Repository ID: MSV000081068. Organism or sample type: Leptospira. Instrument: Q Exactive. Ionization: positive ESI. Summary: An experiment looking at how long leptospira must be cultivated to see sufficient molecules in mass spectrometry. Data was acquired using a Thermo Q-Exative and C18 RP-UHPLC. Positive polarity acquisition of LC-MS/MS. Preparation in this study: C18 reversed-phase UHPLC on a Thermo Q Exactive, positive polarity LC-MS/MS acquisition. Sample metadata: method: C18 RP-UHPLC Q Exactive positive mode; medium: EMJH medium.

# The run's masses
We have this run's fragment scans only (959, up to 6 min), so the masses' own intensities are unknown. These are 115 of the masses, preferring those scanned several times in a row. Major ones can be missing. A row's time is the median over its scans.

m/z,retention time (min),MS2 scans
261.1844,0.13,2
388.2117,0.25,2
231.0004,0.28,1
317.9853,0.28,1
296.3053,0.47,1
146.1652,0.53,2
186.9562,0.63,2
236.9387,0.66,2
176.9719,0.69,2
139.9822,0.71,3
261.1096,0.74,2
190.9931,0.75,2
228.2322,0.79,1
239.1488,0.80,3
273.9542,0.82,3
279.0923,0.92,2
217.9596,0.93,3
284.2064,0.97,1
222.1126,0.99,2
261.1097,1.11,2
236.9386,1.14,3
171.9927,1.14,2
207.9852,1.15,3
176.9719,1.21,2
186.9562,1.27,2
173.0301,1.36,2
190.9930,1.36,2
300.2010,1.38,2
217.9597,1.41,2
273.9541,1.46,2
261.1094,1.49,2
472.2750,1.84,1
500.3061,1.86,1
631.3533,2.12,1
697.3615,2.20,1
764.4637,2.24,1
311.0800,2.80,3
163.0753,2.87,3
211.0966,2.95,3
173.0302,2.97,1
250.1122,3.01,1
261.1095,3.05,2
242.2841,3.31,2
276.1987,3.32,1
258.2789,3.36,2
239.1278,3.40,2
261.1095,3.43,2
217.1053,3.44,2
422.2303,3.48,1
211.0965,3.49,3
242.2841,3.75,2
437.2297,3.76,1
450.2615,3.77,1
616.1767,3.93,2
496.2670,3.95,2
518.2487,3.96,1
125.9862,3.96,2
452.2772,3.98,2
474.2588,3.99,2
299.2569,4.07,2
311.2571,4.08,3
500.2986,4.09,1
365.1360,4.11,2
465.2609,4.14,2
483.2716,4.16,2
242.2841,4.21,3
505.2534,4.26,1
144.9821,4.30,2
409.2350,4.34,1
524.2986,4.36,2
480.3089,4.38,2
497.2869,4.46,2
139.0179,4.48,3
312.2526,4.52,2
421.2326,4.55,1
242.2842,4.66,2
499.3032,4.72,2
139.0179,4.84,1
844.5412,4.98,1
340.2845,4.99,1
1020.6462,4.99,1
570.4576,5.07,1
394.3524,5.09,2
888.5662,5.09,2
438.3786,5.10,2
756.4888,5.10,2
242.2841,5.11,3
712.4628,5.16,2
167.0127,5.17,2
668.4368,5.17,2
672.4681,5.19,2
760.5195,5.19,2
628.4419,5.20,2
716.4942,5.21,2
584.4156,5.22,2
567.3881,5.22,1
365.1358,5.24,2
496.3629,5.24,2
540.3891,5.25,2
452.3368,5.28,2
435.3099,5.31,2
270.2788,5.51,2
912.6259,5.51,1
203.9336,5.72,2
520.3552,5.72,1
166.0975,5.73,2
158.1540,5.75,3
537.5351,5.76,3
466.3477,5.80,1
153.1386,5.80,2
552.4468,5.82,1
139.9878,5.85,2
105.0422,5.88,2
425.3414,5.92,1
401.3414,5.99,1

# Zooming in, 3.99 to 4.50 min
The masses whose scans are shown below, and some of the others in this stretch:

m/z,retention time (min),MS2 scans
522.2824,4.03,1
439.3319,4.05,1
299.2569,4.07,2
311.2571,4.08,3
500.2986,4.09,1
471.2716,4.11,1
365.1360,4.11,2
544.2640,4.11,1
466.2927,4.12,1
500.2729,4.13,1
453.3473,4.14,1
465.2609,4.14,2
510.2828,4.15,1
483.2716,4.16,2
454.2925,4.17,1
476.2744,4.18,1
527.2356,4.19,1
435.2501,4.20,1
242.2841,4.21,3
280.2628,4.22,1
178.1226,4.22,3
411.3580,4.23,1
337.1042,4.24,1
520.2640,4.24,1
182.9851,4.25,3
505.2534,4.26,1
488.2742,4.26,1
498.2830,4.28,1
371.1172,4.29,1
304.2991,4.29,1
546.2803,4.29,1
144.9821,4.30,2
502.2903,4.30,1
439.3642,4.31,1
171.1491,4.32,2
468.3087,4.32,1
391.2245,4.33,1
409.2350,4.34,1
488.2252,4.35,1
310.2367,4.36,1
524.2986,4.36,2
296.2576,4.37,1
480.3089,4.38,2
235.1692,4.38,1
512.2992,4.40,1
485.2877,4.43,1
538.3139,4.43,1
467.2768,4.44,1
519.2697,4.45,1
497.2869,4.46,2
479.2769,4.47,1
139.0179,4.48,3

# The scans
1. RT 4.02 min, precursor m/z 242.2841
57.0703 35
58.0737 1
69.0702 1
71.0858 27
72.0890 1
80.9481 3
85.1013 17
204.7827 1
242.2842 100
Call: The ion is C16H36N+. Class: Organonitrogen compounds.
Peaks:
242.2842 C16H36N+ precursor
85.1013 C6H13+ (loss of C10H23N)
71.0858 C5H11+ (loss of C11H25N)
57.0703 C4H9+ (loss of C12H27N)

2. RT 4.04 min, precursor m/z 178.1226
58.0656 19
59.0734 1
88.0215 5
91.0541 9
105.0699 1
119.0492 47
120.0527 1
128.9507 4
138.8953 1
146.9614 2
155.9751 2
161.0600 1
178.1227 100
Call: The ion is C11H16NO+. Class: Benzene and substituted derivatives.
Peaks:
178.1227 C11H16NO+ precursor
119.0492 C8H7O+ (loss of C3H9N)
91.0541 C7H7+ (loss of C4H9NO)
58.0656 C3H8N+ (loss of C8H8O)
Chance of each structure for C11H16NO [M]+:
(3-formylphenyl)methyl-trimethylazanium, C[N+](C)(C)Cc1cccc(C=O)c1 (0.34)
(2-formylphenyl)methyl-trimethylazanium, C[N+](C)(C)Cc1ccccc1C=O (0.27)
trimethyl(phenacyl)azanium, C[N+](C)(C)CC(=O)c1ccccc1 (0.16)
(4-formylphenyl)methyl-trimethylazanium, C[N+](C)(C)Cc1ccc(C=O)cc1 (0.04)
something else (0.19)

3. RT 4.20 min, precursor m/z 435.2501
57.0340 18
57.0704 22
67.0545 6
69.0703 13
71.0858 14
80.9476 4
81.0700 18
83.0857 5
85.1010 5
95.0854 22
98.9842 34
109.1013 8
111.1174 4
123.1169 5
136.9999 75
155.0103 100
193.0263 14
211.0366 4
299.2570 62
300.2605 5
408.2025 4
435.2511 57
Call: A weak lead: LPG 15:0, C21H43O9P, [M+H-2H2O]+.
Peaks:
435.2511 C21H40O7P+ precursor
299.2570 C18H35O3+ (loss of C3H5O4P)
193.0263 C6H10O5P+
155.0103 C3H8O5P+
136.9999 C3H6O4P+
123.1169 C9H15+
111.1174 C8H15+
109.1013 C8H13+
98.9842 H4O4P+
95.0854 C7H11+
85.1010 C6H13+
83.0857 C6H11+
81.0700 C6H9+
71.0858 C5H11+
69.0703 C5H9+
67.0545 C5H7+
57.0704 C4H9+
57.0340 C3H5O+

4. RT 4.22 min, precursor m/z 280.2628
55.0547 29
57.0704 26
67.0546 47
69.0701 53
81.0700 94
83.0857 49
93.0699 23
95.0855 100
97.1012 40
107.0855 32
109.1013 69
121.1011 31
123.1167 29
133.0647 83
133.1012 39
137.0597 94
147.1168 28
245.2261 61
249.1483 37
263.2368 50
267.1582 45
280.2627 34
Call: Probably FA 18:2 amide, C18H33NO, as [M+H]+.
Peaks:
280.2627 C18H34NO+ precursor
263.2368 C18H31O+ (loss of NH3)
245.2261 C18H29+ (loss of H2O + NH3)
147.1168 C11H15+
133.1012 C10H13+
123.1167 C9H15+ (loss of C9H19NO)
121.1011 C9H13+ (loss of C9H21NO)
109.1013 C8H13+ (loss of C10H21NO)
107.0855 C8H11+ (loss of C10H23NO)
97.1012 C7H13+ (loss of C11H21NO)
95.0855 C7H11+ (loss of C11H23NO)
93.0699 C7H9+ (loss of C11H25NO)
83.0857 C6H11+ (loss of C12H23NO)
81.0700 C6H9+ (loss of C12H25NO)
69.0701 C5H9+
67.0546 C5H7+
57.0704 C4H9+
55.0547 C4H7+

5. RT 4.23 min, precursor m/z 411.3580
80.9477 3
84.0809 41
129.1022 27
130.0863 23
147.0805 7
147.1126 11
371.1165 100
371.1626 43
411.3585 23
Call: The ion is C24H47N2O3+. Some main peaks are unassigned, so the spectrum may be mixed.

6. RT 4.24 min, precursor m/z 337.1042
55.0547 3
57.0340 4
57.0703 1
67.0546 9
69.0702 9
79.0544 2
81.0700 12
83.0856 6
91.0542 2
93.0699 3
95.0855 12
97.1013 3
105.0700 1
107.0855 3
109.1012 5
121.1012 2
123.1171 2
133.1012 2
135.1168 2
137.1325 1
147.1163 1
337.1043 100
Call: C18H18NaO5+; most likely C18H18O5 as [M+Na]+. No structure assigned.
Peaks:
337.1043 C18H18NaO5+ precursor
147.1163 C11H15+ (loss of C7H3NaO5)
135.1168 C10H15+
133.1012 C10H13+
121.1012 C9H13+
109.1012 C8H13+
107.0855 C8H11+
105.0700 C8H9+
97.1013 C7H13+
95.0855 C7H11+
93.0699 C7H9+
91.0542 C7H7+
83.0856 C6H11+
81.0700 C6H9+
79.0544 C6H7+
69.0702 C5H9+
67.0546 C5H7+
57.0703 C4H9+
57.0340 C3H5O+
55.0547 C4H7+

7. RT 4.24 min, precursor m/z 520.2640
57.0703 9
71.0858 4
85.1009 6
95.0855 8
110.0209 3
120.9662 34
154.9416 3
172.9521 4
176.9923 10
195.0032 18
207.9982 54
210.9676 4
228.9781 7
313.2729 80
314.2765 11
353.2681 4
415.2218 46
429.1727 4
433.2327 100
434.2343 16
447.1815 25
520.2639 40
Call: A weak lead: LPS 16:0, C22H44NO9P, [M+Na]+.
Peaks:
520.2639 C22H44NNaO9P+ precursor
433.2327 C19H39NaO7P+ (loss of C3H5NO2)
415.2218 C19H37NaO6P+ (loss of C3H7NO3)
313.2729 C19H37O3+
207.9982 C3H8NNaO6P+
195.0032 C3H9NaO6P+
176.9923 C3H7NaO5P+
95.0855 C7H11+
85.1009 C6H13+
71.0858 C5H11+
57.0703 C4H9+

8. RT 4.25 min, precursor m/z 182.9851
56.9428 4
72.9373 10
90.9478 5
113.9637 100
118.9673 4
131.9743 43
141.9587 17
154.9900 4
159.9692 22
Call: Likely inorganic or metal-containing ion.

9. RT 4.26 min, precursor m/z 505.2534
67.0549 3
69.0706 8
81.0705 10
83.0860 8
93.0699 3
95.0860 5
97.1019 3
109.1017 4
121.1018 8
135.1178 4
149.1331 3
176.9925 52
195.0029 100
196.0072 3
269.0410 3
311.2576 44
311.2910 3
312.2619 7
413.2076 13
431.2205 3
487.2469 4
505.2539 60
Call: [M+Na]+ of LPG 16:1, C22H43O9P.
Peaks:
505.2539 C22H43NaO9P+ precursor
311.2576 C19H35O3+ (loss of C3H8NaO6P)
195.0029 C3H9NaO6P+
176.9925 C3H7NaO5P+
135.1178 C10H15+
121.1018 C9H13+
95.0860 C7H11+
83.0860 C6H11+
81.0705 C6H9+
69.0706 C5H9+

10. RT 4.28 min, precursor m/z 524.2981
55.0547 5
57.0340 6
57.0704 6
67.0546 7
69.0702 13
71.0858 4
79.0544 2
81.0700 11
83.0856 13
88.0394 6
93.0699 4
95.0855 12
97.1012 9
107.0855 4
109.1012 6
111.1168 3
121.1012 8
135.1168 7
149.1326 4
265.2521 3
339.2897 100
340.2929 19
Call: The ion is C24H47NO9P+. Class: Glycerophospholipids.
Peaks:
339.2897 C21H39O3+ (loss of C3H8NO6P)
135.1168 C10H15+
121.1012 C9H13+
109.1012 C8H13+
107.0855 C8H11+
97.1012 C7H13+
95.0855 C7H11+
93.0699 C7H9+
88.0394 C3H6NO2+
83.0856 C6H11+
81.0700 C6H9+
69.0702 C5H9+
67.0546 C5H7+
57.0704 C4H9+
57.0340 C3H5O+
55.0547 C4H7+

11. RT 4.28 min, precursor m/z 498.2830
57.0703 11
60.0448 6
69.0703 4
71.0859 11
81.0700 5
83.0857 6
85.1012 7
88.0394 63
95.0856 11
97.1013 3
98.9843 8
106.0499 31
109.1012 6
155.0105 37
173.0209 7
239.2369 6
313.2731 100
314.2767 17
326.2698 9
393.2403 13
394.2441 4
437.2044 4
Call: Comes out with scan 7, and together they fit one molecule, C22H44NO9P, as [M+Na]+ there and [M+H]+ here. A weak lead: LPS 16:0, C22H44NO9P, [M+H]+.
Peaks:
393.2403 C19H38O6P+ (loss of C3H7NO3)
326.2698 C19H36NO3+ (loss of C3H9O6P)
313.2731 C19H37O3+ (loss of C3H8NO6P)
239.2369 C16H31O+
173.0209 C3H10O6P+
155.0105 C3H8O5P+
109.1012 C8H13+
106.0499 C3H8NO3+
98.9843 H4O4P+
95.0856 C7H11+
88.0394 C3H6NO2+
85.1012 C6H13+
83.0857 C6H11+
81.0700 C6H9+
71.0859 C5H11+
60.0448 C2H6NO+
57.0703 C4H9+

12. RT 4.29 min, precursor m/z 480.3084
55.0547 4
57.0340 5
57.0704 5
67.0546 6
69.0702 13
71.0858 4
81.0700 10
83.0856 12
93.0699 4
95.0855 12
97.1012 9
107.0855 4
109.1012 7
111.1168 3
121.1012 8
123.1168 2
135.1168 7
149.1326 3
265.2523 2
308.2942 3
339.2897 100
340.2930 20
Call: [M+H]+ of LPE 18:1, C23H46NO7P (rule-based lipid annotation). Double-bond position and branching are not determined.
Peaks:
339.2897 C21H39O3+ (loss of C2H8NO4P)
135.1168 C10H15+
121.1012 C9H13+
109.1012 C8H13+
97.1012 C7H13+
95.0855 C7H11+
93.0699 C7H9+
83.0856 C6H11+
81.0700 C6H9+
69.0702 C5H9+
67.0546 C5H7+
57.0704 C4H9+
57.0340 C3H5O+
55.0547 C4H7+

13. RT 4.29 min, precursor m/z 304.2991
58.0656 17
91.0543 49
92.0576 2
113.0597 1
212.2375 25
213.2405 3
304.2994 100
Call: [M]+ of C21H38N: Benzododecinium, CCCCCCCCCCCC[N+](C)(C)Cc1ccccc1, or an isomer much like it. Class: Benzene and substituted derivatives.
Peaks:
304.2994 C21H38N+ precursor
212.2375 C14H30N+ (loss of C7H8)
91.0543 C7H7+
58.0656 C3H8N+

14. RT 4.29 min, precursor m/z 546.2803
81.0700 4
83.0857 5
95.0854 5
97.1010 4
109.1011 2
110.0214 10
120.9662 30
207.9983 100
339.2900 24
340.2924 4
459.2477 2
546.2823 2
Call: [M+Na]+ of LPS 18:1, C24H46NO9P.
Peaks:
546.2823 C24H46NNaO9P+ precursor
339.2900 C21H39O3+
207.9983 C3H8NNaO6P+
110.0214 C3H5NNaO2+
95.0854 C7H11+
83.0857 C6H11+
81.0700 C6H9+

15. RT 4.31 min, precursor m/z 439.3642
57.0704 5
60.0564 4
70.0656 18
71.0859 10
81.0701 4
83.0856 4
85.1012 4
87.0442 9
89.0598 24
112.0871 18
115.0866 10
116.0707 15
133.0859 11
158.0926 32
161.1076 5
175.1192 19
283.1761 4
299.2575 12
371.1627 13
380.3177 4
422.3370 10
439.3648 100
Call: C24H47N4O3+; most likely C24H46N4O3 as [M+H]+. No structure assigned. Class: Carboxylic acids and derivatives.
Peaks:
439.3648 C24H47N4O3+ precursor
422.3370 C24H44N3O3+ (loss of NH3)
299.2575 C18H35O3+ (loss of C6H12N4)
283.1761 C13H23N4O3+ (loss of C11H24)
175.1192 C6H15N4O2+
161.1076 C10H13N2+
158.0926 C6H12N3O2+
116.0707 C5H10NO2+
115.0866 C5H11N2O+
112.0871 C5H10N3+
87.0442 C4H7O2+
85.1012 C6H13+
83.0856 C6H11+
81.0701 C6H9+
71.0859 C5H11+
70.0656 C4H8N+
57.0704 C4H9+

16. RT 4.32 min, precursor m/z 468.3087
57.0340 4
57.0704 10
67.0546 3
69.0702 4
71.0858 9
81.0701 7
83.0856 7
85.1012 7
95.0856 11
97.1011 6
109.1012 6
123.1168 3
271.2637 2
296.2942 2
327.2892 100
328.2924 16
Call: Level 3: LPE 17:0 | C22H46NO7P | [M+H]+.
Peaks:
327.2892 C20H39O3+ (loss of C2H8NO4P)
109.1012 C8H13+
97.1011 C7H13+
95.0856 C7H11+
85.1012 C6H13+
83.0856 C6H11+
81.0701 C6H9+
71.0858 C5H11+
69.0702 C5H9+
57.0704 C4H9+

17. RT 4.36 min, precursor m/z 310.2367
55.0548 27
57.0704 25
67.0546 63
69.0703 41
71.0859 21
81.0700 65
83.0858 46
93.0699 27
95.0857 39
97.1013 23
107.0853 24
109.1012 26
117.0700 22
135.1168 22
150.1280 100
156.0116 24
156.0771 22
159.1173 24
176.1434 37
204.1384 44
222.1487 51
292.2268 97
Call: The ion is C18H32NO3+.
Peaks:
292.2268 C18H30NO2+ (loss of H2O)
222.1487 C13H20NO2+ (loss of C5H12O)
176.1434 C12H18N+ (loss of C6H14O3)
159.1173 C12H15+
150.1280 C10H16N+ (loss of C8H16O3)
135.1168 C10H15+ (loss of C8H17NO3)
117.0700 C9H9+
109.1012 C8H13+
107.0853 C8H11+
97.1013 C7H13+
95.0857 C7H11+
93.0699 C7H9+
83.0858 C6H11+
81.0700 C6H9+
71.0859 C5H11+
69.0703 C5H9+
67.0546 C5H7+
57.0704 C4H9+
55.0548 C4H7+

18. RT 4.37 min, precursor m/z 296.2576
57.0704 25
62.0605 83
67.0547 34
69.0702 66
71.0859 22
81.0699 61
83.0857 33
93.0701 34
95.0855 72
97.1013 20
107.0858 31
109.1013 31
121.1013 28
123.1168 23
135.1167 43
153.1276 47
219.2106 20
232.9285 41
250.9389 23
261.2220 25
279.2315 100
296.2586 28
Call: Fragments are those of a N-acylethanolamine. Mass fits NAE 16:2, C18H33NO2, as [M+H]+. Double-bond position and branching are not determined.
Peaks:
296.2586 C18H34NO2+ precursor
279.2315 C18H31O2+ (loss of NH3)
261.2220 C18H29O+ (loss of H2O + NH3)
219.2106 C16H27+ (loss of C2H7NO2)
153.1276 C10H17O+ (loss of C8H17NO)
135.1167 C10H15+ (loss of C8H19NO2)
123.1168 C9H15+ (loss of C9H19NO2)
121.1013 C9H13+ (loss of C9H21NO2)
109.1013 C8H13+ (loss of C10H21NO2)
107.0858 C8H11+ (loss of C10H23NO2)
97.1013 C7H13+ (loss of C11H21NO2)
95.0855 C7H11+
93.0701 C7H9+
83.0857 C6H11+
81.0699 C6H9+
71.0859 C5H11+
69.0702 C5H9+
67.0547 C5H7+
62.0605 C2H8NO+
57.0704 C4H9+

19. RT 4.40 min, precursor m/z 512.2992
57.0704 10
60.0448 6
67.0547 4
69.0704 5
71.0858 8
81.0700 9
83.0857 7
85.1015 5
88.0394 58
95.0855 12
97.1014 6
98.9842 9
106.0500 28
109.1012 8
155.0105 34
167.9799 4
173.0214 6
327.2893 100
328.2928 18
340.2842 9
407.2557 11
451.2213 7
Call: A weak lead: LPS 17:0, C23H46NO9P, [M+H]+.
Peaks:
407.2557 C20H40O6P+ (loss of C3H7NO3)
340.2842 C20H38NO3+ (loss of C3H9O6P)
327.2893 C20H39O3+ (loss of C3H8NO6P)
173.0214 C3H10O6P+
155.0105 C3H8O5P+
109.1012 C8H13+
106.0500 C3H8NO3+
98.9842 H4O4P+
97.1014 C7H13+
95.0855 C7H11+
88.0394 C3H6NO2+
85.1015 C6H13+
83.0857 C6H11+
81.0700 C6H9+
71.0858 C5H11+
69.0704 C5H9+
67.0547 C5H7+
60.0448 C2H6NO+
57.0704 C4H9+

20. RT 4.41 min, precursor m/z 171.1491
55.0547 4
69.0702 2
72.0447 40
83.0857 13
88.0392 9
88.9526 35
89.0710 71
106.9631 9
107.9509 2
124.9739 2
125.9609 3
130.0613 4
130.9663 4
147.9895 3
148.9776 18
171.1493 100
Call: [M+H]+ of C9H18N2O, probably 3-Cyclohexyl-1,1-dimethylurea, CN(C)C(=O)NC1CCCCC1.
Peaks:
171.1493 C9H19N2O+ precursor
89.0710 C3H9N2O+ (loss of C6H10)
83.0857 C6H11+ (*C1CCCCC1)
72.0447 C3H6NO+ (loss of C6H13N)
55.0547 C4H7+ (loss of C5H12N2O)
Chance of each structure for C9H18N2O [M+H]+:
3-Cyclohexyl-1,1-dimethylurea, CN(C)C(=O)NC1CCCCC1 (0.74)
something else (0.26)

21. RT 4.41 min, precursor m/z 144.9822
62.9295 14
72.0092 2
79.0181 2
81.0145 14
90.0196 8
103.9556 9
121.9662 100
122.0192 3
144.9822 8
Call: Likely inorganic or metal-containing ion. A better scan would help confirm this.

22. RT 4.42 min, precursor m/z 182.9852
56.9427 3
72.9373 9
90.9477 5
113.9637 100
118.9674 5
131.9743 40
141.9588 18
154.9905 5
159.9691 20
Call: Likely inorganic or metal-containing ion.

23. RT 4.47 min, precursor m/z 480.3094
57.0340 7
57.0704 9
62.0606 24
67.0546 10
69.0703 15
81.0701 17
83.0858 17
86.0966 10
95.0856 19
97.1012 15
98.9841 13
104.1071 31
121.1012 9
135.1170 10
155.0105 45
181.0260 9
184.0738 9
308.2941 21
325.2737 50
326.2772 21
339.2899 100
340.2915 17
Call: The ion is C23H47NO7P+. Class: Glycerophospholipids.
Peaks:
339.2899 C21H39O3+ (loss of C2H8NO4P)
325.2737 C20H37O3+ (loss of C3H10NO4P)
308.2941 C20H38NO+ (loss of C3H9O6P)
184.0738 C5H15NO4P+
181.0260 C5H10O5P+
155.0105 C3H8O5P+
135.1170 C10H15+
121.1012 C9H13+
104.1071 C5H14NO+
98.9841 H4O4P+
97.1012 C7H13+
95.0856 C7H11+
86.0966 C5H12N+
83.0858 C6H11+
81.0701 C6H9+
69.0703 C5H9+
67.0546 C5H7+
62.0606 C2H8NO+
57.0704 C4H9+
57.0340 C3H5O+

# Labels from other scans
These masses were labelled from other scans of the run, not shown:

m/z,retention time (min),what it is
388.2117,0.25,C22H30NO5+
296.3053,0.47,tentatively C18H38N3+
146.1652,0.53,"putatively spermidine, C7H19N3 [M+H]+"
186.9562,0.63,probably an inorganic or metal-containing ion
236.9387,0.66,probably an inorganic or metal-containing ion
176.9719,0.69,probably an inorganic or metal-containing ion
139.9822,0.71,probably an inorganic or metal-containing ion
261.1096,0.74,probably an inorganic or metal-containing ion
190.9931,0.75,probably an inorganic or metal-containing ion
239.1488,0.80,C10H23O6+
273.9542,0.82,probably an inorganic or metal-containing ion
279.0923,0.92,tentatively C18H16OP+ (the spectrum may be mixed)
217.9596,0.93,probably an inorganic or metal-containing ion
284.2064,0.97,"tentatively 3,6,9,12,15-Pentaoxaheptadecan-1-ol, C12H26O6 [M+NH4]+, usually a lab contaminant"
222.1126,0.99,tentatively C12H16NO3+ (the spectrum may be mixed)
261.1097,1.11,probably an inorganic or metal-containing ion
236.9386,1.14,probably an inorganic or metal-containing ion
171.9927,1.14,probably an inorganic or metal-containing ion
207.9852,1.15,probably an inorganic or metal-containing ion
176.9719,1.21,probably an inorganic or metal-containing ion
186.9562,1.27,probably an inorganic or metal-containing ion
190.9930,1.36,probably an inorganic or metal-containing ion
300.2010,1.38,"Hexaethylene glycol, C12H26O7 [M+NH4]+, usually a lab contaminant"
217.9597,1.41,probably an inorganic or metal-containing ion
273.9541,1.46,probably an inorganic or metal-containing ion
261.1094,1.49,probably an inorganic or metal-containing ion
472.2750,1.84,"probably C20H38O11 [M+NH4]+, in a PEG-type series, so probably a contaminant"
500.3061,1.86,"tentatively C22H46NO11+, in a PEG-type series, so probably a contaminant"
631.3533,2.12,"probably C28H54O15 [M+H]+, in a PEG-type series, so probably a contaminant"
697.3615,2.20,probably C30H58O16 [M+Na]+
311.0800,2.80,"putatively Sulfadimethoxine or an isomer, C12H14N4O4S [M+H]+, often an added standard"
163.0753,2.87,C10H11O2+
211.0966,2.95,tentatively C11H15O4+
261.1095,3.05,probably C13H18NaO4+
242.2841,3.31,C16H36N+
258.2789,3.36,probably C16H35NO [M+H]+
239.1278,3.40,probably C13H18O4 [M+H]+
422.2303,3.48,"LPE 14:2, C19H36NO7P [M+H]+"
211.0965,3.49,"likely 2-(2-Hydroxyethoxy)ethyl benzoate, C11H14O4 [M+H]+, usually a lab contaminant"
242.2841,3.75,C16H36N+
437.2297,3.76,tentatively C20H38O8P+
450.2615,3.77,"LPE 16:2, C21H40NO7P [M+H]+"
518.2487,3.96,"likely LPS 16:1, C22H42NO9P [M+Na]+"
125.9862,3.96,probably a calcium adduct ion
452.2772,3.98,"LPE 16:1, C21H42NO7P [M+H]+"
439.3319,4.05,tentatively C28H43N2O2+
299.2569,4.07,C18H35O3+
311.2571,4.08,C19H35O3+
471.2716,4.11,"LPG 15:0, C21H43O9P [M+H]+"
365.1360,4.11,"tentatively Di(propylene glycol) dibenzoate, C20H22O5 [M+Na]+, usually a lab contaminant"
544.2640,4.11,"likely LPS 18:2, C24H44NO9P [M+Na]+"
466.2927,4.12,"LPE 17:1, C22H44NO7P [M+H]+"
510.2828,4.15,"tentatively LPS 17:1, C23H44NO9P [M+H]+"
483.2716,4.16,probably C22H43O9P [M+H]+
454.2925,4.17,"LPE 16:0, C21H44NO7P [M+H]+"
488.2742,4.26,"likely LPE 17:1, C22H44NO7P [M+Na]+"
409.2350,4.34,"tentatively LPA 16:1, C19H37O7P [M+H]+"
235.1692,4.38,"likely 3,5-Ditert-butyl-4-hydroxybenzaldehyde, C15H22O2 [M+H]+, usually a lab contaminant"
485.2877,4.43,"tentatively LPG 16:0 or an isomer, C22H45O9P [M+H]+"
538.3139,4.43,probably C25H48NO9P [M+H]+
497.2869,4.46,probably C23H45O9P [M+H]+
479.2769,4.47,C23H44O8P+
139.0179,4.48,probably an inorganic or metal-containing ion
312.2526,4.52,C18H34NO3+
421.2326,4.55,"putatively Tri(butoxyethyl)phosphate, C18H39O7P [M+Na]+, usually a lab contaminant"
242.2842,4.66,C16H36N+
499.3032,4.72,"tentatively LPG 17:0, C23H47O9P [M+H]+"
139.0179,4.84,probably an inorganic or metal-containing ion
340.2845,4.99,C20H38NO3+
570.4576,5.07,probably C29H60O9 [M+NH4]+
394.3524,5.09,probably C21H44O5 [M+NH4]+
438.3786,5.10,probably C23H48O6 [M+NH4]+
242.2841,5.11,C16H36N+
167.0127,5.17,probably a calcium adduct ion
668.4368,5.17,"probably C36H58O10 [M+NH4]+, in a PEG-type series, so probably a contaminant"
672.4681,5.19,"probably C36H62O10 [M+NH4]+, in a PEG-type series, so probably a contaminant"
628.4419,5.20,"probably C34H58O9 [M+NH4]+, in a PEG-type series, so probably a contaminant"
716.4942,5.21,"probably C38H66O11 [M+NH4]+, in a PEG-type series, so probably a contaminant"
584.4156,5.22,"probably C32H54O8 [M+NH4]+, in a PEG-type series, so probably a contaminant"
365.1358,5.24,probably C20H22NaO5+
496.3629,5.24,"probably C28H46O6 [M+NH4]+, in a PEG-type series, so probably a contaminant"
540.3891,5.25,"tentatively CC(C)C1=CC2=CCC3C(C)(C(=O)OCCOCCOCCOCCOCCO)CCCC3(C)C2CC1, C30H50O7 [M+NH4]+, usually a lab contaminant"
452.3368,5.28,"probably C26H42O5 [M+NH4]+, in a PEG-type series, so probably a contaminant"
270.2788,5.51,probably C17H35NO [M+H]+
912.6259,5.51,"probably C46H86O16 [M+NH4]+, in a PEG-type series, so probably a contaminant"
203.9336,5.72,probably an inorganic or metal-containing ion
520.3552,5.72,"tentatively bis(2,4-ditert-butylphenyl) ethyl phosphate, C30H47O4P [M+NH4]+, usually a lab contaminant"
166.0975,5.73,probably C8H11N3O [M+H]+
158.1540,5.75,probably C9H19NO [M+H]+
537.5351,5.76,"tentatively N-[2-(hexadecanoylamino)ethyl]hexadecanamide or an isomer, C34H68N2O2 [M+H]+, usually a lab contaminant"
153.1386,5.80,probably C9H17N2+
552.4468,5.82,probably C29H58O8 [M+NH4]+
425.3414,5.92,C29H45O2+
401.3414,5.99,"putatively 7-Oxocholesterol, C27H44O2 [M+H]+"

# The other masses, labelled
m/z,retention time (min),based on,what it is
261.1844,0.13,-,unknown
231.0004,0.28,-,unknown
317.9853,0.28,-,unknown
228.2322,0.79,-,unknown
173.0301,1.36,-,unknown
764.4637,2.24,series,"likely a PEG-type polymer or detergent, one of a series with steps of C2H4O"
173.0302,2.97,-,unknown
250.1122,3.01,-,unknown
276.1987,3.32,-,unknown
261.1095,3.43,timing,probably [M+Na]+ of the molecule that gives 239.1278 (C13H18O4)
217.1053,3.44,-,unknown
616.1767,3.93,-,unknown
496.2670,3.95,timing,probably [M+H]+ of the molecule that gives 518.2487 (likely LPS 16:1)
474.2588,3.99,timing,probably [M+Na]+ of the molecule that gives 452.2772 (LPE 16:1)
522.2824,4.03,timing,probably [M+H]+ of the molecule that gives 544.2640 (likely LPS 18:2)
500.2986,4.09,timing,probably [M+NH4]+ of the molecule that gives 483.2716 (C22H43O9P)
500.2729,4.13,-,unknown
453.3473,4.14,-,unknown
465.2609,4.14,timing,probably [M+H-H2O]+ of the molecule that gives 483.2716 (C22H43O9P)
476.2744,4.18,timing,probably [M+Na]+ of the molecule that gives 454.2925 (LPE 16:0)
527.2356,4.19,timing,probably [M+2Na-H]+ of the molecule that gives 505.2534 (LPG 16:1)
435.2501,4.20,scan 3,"tentatively LPG 15:0, C21H43O9P [M+H-2H2O]+"
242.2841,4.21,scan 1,C16H36N+
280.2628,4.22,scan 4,"likely FA 18:2 amide, C18H33NO [M+H]+"
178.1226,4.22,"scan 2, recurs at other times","C11H16NO+ (perhaps background, or a peak's tail)"
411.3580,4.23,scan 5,probably C24H47N2O3+ (the spectrum may be mixed)
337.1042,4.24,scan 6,probably C18H18O5 [M+Na]+
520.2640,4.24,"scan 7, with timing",probably [M+Na]+ of the molecule that gives 498.2830 (tentatively LPS 16:0)
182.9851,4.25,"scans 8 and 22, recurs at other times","probably an inorganic or metal-containing ion (perhaps background, or a peak's tail)"
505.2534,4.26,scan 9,"LPG 16:1, C22H43O9P [M+Na]+"
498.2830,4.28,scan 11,"tentatively LPS 16:0, C22H44NO9P [M+H]+"
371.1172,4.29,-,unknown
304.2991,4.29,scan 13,"Benzododecinium or an isomer, C21H38N [M]+, usually a lab contaminant"
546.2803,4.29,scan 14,"LPS 18:1, C24H46NO9P [M+Na]+"
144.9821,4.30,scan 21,probably an inorganic or metal-containing ion
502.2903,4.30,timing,probably [M+Na]+ of the molecule that gives 480.3089 (LPE 18:1)
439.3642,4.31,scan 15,probably C24H46N4O3 [M+H]+
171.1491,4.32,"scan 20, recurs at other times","likely 3-Cyclohexyl-1,1-dimethylurea, C9H18N2O [M+H]+ (perhaps background, or a peak's tail)"
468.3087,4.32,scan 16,"LPE 17:0, C22H46NO7P [M+H]+"
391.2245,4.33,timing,probably [M+H-H2O]+ of the molecule that gives 409.2350 (tentatively LPA 16:1)
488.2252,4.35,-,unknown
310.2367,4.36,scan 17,C18H32NO3+
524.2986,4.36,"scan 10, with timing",probably [M+H]+ of the molecule that gives 546.2803 (LPS 18:1)
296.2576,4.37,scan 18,"NAE 16:2, C18H33NO2 [M+H]+"
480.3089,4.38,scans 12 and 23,"LPE 18:1, C23H46NO7P [M+H]+"
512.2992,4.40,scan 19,"tentatively LPS 17:0, C23H46NO9P [M+H]+"
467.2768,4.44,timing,probably [M+H-H2O]+ of the molecule that gives 485.2877 (tentatively LPG 16:0 or an isomer)
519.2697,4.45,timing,probably [M+Na]+ of the molecule that gives 497.2869 (C23H45O9P)
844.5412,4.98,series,"likely a PEG-type polymer or detergent, one of a series with steps of C2H4O"
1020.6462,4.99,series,"likely a PEG-type polymer or detergent, one of a series with steps of C2H4O"
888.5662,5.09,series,"likely a PEG-type polymer or detergent, one of a series with steps of C2H4O"
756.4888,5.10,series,"likely a PEG-type polymer or detergent, one of a series with steps of C2H4O"
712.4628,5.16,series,"likely a PEG-type polymer or detergent, one of a series with steps of C2H4O"
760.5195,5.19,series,"likely a PEG-type polymer or detergent, one of a series with steps of C2H4O"
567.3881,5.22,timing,"probably [M+H]+ of the molecule that gives 584.4156 (C32H54O8), in a PEG-type series, so probably a contaminant"
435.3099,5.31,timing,"probably [M+H]+ of the molecule that gives 452.3368 (C26H42O5), in a PEG-type series, so probably a contaminant"
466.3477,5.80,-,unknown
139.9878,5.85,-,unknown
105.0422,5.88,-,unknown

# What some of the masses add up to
- At 3.40 min, 2 masses probably come from one molecule, C13H18O4: 239.1278 [M+H]+ and 261.1095 [M+Na]+.
- At 3.96 min, 2 masses probably come from one molecule, likely LPS 16:1 (C22H42NO9P): 518.2487 [M+Na]+ and 496.2670 [M+H]+.
- At 3.98 min, 2 masses probably come from one molecule, LPE 16:1 (C21H42NO7P): 452.2772 [M+H]+ and 474.2588 [M+Na]+.
- At 4.11 min, 2 masses probably come from one molecule, likely LPS 18:2 (C24H44NO9P): 544.2640 [M+Na]+ and 522.2824 [M+H]+.
- At 4.16 min, 3 masses probably come from one molecule, C22H43O9P: 483.2716 [M+H]+, 500.2986 [M+NH4]+ and 465.2609 [M+H-H2O]+.
- At 4.17 min, 2 masses probably come from one molecule, LPE 16:0 (C21H44NO7P): 454.2925 [M+H]+ and 476.2744 [M+Na]+.
- At 4.26 min, 2 masses probably come from one molecule, LPG 16:1 (C22H43O9P): 505.2534 [M+Na]+ and 527.2356 [M+2Na-H]+.
- At 4.28 min, 2 masses probably come from one molecule, tentatively LPS 16:0 (C22H44NO9P): 498.2830 [M+H]+ and 520.2640 [M+Na]+.
- At 4.29 min, 2 masses probably come from one molecule, LPS 18:1 (C24H46NO9P): 546.2803 [M+Na]+ and 524.2986 [M+H]+.
- At 4.34 min, 2 masses probably come from one molecule, tentatively LPA 16:1 (C19H37O7P): 409.2350 [M+H]+ and 391.2245 [M+H-H2O]+.
- At 4.38 min, 2 masses probably come from one molecule, LPE 18:1 (C23H46NO7P): 480.3089 [M+H]+ and 502.2903 [M+Na]+.
- At 4.43 min, 2 masses probably come from one molecule, tentatively LPG 16:0 or an isomer (C22H45O9P): 485.2877 [M+H]+ and 467.2768 [M+H-H2O]+.
- At 4.46 min, 2 masses probably come from one molecule, C23H45O9P: 497.2869 [M+H]+ and 519.2697 [M+Na]+.
- At 5.22 min, 2 masses probably come from one molecule, C32H54O8, in a PEG-type series, so probably a contaminant: 584.4156 [M+NH4]+ and 567.3881 [M+H]+.
- At 5.28 min, 2 masses probably come from one molecule, C26H42O5, in a PEG-type series, so probably a contaminant: 452.3368 [M+NH4]+ and 435.3099 [M+H]+.